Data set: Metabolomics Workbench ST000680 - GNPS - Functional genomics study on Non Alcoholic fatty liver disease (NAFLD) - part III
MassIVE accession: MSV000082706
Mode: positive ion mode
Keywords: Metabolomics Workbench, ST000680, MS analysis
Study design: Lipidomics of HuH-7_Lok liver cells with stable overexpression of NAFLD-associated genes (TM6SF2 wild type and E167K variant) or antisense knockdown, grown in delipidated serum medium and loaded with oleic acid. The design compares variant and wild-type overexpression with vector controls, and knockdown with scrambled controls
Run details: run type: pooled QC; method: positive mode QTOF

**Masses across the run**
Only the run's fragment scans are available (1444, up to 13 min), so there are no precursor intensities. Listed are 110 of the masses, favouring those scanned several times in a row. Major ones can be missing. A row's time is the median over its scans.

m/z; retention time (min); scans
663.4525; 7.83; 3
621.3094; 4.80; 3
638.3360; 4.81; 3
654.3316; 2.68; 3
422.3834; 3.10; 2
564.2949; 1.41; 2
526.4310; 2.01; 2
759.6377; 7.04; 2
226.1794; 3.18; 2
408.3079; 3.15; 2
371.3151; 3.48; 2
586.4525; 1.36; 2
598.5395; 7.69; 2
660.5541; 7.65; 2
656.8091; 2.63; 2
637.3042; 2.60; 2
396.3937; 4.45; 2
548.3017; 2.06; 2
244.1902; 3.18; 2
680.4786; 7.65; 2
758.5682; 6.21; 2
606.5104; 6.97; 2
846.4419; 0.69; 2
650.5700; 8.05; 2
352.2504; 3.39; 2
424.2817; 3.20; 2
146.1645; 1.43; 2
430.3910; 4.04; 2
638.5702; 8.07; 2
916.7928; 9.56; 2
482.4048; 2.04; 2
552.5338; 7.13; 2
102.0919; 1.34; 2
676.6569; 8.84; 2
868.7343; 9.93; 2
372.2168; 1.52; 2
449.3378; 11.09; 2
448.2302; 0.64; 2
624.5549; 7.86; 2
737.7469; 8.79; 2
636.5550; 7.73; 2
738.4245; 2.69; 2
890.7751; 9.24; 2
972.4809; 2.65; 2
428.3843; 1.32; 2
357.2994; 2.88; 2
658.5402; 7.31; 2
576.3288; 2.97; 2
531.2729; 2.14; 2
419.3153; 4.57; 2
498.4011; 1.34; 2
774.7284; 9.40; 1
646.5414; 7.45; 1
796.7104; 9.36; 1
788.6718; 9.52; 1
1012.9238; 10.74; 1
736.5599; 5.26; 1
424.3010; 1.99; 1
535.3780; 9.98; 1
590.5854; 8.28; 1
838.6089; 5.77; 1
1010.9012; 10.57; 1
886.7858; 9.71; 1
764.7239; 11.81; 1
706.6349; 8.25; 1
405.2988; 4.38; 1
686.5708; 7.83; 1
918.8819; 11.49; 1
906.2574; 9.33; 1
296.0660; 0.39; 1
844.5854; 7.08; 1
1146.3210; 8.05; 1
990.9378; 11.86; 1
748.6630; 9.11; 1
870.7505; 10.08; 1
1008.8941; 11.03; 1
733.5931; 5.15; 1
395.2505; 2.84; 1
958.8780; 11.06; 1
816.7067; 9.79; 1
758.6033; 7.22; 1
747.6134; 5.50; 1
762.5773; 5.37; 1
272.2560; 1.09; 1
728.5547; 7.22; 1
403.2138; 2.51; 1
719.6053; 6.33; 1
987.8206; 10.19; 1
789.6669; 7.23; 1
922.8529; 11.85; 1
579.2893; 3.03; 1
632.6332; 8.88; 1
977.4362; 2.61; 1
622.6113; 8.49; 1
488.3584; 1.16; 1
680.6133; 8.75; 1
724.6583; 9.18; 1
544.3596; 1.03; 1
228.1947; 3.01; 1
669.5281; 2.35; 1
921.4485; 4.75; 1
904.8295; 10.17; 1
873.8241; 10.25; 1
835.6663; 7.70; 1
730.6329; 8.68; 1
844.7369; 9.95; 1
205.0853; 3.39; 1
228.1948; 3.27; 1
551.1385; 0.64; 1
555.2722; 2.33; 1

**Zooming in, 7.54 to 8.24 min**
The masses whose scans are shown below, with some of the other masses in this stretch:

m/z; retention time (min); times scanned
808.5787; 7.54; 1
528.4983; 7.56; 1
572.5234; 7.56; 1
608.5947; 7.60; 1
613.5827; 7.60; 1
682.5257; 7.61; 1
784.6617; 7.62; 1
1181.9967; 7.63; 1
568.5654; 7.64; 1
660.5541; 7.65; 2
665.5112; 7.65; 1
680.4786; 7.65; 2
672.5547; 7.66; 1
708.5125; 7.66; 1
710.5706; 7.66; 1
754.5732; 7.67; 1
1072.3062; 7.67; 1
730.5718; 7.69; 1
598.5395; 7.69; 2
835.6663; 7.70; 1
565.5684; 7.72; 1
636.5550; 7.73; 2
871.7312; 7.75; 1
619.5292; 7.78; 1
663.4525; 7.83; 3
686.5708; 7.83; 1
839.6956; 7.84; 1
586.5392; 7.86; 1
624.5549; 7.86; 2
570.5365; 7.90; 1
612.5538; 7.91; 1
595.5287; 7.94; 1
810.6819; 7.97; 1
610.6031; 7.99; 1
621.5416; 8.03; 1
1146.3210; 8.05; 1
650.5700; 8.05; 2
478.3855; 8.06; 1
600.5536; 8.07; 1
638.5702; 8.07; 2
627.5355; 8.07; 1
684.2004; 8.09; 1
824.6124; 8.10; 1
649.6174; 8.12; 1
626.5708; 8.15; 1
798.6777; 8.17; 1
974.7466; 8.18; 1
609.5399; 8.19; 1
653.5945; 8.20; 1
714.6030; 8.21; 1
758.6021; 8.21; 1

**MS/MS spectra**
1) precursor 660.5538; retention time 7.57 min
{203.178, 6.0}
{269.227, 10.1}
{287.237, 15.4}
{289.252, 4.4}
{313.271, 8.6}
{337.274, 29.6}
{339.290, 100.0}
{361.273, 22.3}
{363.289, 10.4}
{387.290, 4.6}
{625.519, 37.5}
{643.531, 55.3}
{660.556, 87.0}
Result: Fragments are those of a diacylglycerol. Mass fits DG 38:5, C41H70O5, as [M+NH4]+.

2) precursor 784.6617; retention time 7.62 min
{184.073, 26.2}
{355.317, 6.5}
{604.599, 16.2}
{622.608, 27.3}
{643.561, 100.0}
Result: Neutral losses: C6H10O5 to 622.608, C6H12O6 to 604.599. Ion formula probably C46H90NO8+.

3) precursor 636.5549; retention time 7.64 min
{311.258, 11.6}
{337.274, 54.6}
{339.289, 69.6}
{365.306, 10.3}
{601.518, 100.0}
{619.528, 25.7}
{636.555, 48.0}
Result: diacylglycerol; DG 18:1_18:2; C39H70O5; [M+NH4]+.

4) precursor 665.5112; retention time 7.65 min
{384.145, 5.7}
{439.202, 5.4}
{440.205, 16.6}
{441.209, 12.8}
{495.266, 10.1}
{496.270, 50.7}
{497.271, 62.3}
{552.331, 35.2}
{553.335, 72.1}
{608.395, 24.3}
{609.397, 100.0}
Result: Appears at about the same time as scan 1, and the two masses fit one molecule, C41H70O5, as [M+NH4]+ there and [M+Na]+ here. The ion is then C41H70NaO5+.

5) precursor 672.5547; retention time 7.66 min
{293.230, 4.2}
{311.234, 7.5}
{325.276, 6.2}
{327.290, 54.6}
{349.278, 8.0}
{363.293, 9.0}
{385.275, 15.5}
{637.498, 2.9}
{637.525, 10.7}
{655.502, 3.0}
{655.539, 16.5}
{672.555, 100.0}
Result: Lipid: DG 17:0_22:6 (C42H70O5, [M+NH4]+). Chain lengths come from the fragments; sn-positions and double-bond positions are open.

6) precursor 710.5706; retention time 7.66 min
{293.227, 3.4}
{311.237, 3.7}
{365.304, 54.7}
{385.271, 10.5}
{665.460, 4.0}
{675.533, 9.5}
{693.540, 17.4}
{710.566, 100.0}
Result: Fragments are those of a diacylglycerol. Mass fits DG 20:2_22:6, C45H72O5, as [M+NH4]+.

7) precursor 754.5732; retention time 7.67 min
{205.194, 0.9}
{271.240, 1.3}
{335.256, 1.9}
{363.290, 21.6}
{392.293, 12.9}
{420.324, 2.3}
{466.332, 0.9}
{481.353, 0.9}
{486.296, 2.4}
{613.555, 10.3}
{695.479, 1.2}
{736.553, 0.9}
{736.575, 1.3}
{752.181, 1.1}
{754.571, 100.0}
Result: Neutral losses: C2H8NO4P to 613.555. Assigned product ions: 613.555 C41H73O3+, 486.296 C25H45NO6P+, 420.324 C22H47NO4P+, 363.290 C23H39O3+, 335.256 C21H35O3+, 205.194 C15H25+. Tentatively the lipid PE O-38:4 (C43H80NO7P, [M+H]+).

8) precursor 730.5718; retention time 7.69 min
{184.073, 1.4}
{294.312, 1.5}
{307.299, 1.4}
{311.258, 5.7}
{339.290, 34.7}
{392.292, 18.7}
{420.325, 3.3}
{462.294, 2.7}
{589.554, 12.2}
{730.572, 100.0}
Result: Neutral losses: C2H8NO4P to 589.554. Tentatively the lipid PE O-36:2 (C41H80NO7P, [M+H]+).

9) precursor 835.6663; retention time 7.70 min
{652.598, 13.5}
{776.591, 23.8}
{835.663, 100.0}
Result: Neutral losses: C3H9N to 776.591. Likely the lipid SM 42:2;O2 (C47H93N2O6P, [M+Na]+).

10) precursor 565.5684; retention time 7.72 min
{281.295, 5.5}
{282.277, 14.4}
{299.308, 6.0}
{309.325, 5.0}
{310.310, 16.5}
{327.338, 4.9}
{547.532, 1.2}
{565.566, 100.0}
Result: Assigned product ions: 310.310 C20H40NO+, 282.277 C18H36NO+. [M+H]+ of C36H72N2O2; probably N-[2-(hexadecanoylamino)ethyl]octadecanamide, CCCCCCCCCCCCCCCCCC(=O)NCCNC(=O)CCCCCCCCCCCCCCC or a near isomer. Likely class: Fatty Acyls.

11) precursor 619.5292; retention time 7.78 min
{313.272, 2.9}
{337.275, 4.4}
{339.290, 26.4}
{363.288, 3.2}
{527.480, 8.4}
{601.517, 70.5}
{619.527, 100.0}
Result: Comes out with scan 3, and the two masses fit one molecule, C39H70O5, as [M+NH4]+ there and [M+H]+ here. That would make the ion C39H71O5+.

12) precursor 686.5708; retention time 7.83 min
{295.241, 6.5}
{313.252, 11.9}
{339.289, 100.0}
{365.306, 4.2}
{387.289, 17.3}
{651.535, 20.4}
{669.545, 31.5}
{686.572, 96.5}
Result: Fragments are those of a diacylglycerol. Mass fits DG 18:1_22:5, C43H72O5, as [M+NH4]+.

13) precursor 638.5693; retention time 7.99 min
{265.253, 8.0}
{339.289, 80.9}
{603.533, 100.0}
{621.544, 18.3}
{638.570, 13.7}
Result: Assigned ions: 621.544 C39H73O5+, 603.533 C39H71O4+, 339.289 C21H39O3+, 265.253 C18H33O+. The fragments point to diacylglycerol: DG 18:1_18:1, C39H72O5, [M+NH4]+.

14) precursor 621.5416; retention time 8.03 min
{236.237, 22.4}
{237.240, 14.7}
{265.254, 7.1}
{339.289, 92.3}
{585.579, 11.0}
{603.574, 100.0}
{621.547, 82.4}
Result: Comes out with scan 13, and the two masses fit one molecule, C39H72O5, as [M+NH4]+ there and [M+H]+ here. So this ion is probably C39H73O5+.

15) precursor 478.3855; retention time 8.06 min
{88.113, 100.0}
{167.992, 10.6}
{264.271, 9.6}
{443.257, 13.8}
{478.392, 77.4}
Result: Ion formula probably C29H52NO4+. This scan alone may not settle the call.

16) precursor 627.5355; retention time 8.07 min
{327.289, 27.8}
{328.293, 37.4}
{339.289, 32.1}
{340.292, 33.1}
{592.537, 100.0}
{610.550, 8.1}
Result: Ion formula probably C41H71O4+. This ion alone may not settle the call.

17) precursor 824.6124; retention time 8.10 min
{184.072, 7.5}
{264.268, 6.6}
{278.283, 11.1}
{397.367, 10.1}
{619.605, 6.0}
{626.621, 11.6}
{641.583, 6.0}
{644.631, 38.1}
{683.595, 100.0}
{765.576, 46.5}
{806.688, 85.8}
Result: Neutral losses: C2H8NO4P to 683.595. Fragment formulas: 765.576 C45H82O7P+, 683.595 C45H79O4+, 644.631 C43H82NO2+, 626.621 C43H80NO+. Ion formula probably C47H87NO8P+.

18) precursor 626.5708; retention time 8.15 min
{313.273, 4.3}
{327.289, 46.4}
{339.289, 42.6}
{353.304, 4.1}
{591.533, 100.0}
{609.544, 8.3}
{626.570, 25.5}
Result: The fragments point to diacylglycerol: DG 17:0_18:1, C38H72O5, [M+NH4]+.

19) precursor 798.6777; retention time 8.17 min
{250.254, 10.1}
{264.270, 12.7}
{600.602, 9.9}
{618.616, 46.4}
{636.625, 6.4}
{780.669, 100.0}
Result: Fragment formulas: 780.669 C47H90NO7+, 618.616 C41H80NO2+, 264.270 C18H34N+. Likely formula C47H91NO8 ([M+H]+, ion C47H92NO8+). Likely class: Sphingolipids.

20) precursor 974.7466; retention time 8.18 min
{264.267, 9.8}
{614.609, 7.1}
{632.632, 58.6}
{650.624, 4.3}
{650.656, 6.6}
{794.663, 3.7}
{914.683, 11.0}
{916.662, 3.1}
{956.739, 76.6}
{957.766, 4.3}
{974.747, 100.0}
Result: Likely formula C54H103NO13 ([M+H]+, ion C54H104NO13+). Likely class: Sphingolipids.

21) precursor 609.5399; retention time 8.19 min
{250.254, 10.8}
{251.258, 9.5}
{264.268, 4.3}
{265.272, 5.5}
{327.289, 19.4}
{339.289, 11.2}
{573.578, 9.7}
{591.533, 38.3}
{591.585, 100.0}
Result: Elutes with scan 18, and together they fit one molecule, C38H72O5, as [M+NH4]+ there and [M+H]+ here. So this ion is probably C38H73O5+.

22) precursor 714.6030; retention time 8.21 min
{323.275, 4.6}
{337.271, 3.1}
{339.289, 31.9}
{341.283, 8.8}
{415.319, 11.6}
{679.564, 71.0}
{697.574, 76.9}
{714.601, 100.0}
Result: diacylglycerol; DG 18:1_24:5; C45H76O5; [M+NH4]+.

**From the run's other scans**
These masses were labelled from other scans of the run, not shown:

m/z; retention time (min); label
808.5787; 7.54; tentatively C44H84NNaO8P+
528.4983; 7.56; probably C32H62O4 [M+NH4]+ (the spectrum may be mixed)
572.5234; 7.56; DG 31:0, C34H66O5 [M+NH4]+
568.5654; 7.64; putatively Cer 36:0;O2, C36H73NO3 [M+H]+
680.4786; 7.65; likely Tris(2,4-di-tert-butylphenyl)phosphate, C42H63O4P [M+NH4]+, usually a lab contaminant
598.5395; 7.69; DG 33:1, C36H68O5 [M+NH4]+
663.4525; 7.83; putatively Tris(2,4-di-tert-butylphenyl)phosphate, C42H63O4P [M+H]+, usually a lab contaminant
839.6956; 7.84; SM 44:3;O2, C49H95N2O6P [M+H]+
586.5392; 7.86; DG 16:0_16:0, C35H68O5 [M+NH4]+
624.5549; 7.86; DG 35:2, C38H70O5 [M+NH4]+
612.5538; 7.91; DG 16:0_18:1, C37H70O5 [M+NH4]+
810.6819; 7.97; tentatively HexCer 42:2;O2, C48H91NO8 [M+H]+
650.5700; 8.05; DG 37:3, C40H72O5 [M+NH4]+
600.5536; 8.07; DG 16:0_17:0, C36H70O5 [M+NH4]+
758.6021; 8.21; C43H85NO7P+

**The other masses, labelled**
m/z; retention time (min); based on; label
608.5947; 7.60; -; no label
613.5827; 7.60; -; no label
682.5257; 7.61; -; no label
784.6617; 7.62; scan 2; tentatively C46H90NO8+
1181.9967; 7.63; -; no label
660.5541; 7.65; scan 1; DG 38:5, C41H70O5 [M+NH4]+
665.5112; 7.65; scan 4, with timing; probably [M+Na]+ of the molecule that gives 660.5541 (DG 38:5)
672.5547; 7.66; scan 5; DG 17:0_22:6, C42H70O5 [M+NH4]+
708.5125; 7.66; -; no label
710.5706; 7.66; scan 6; DG 20:2_22:6, C45H72O5 [M+NH4]+
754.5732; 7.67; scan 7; tentatively PE O-38:4, C43H80NO7P [M+H]+
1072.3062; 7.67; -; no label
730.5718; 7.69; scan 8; tentatively PE O-36:2, C41H80NO7P [M+H]+
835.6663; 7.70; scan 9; likely SM 42:2;O2, C47H93N2O6P [M+Na]+
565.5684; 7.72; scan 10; likely N-[2-(hexadecanoylamino)ethyl]octadecanamide or an isomer, C36H72N2O2 [M+H]+, usually a lab contaminant
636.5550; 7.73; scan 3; DG 18:1_18:2, C39H70O5 [M+NH4]+
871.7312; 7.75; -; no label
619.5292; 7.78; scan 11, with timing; probably [M+H]+ of the molecule that gives 636.5550 (DG 18:1_18:2)
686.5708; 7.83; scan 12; DG 18:1_22:5, C43H72O5 [M+NH4]+
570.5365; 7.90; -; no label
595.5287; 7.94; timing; probably [M+H]+ of the molecule that gives 612.5538 (DG 16:0_18:1)
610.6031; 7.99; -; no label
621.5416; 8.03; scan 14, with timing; probably [M+H]+ of the molecule that gives 638.5702 (DG 18:1_18:1)
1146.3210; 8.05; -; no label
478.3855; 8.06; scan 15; tentatively C29H52NO4+
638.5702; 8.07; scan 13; DG 18:1_18:1, C39H72O5 [M+NH4]+
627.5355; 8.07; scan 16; tentatively C41H71O4+
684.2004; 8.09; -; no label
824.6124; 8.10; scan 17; tentatively C47H87NO8P+
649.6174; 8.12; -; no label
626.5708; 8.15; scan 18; DG 17:0_18:1, C38H72O5 [M+NH4]+
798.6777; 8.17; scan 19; probably C47H91NO8 [M+H]+
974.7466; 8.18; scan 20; probably C54H103NO13 [M+H]+
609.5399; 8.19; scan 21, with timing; probably [M+H]+ of the molecule that gives 626.5708 (DG 17:0_18:1)
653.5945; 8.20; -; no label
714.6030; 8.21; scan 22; DG 18:1_24:5, C45H76O5 [M+NH4]+

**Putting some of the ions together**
- At 7.65 min, 2 masses probably come from one molecule, DG 38:5 (C41H70O5): 660.5541 [M+NH4]+ and 665.5112 [M+Na]+.
- At 7.73 min, 2 masses probably come from one molecule, DG 18:1_18:2 (C39H70O5): 636.5550 [M+NH4]+ and 619.5292 [M+H]+.
- At 7.91 min, 2 masses probably come from one molecule, DG 16:0_18:1 (C37H70O5): 612.5538 [M+NH4]+ and 595.5287 [M+H]+.
- At 8.07 min, 2 masses probably come from one molecule, DG 18:1_18:1 (C39H72O5): 638.5702 [M+NH4]+ and 621.5416 [M+H]+.
- At 8.15 min, 2 masses probably come from one molecule, DG 17:0_18:1 (C38H72O5): 626.5708 [M+NH4]+ and 609.5399 [M+H]+.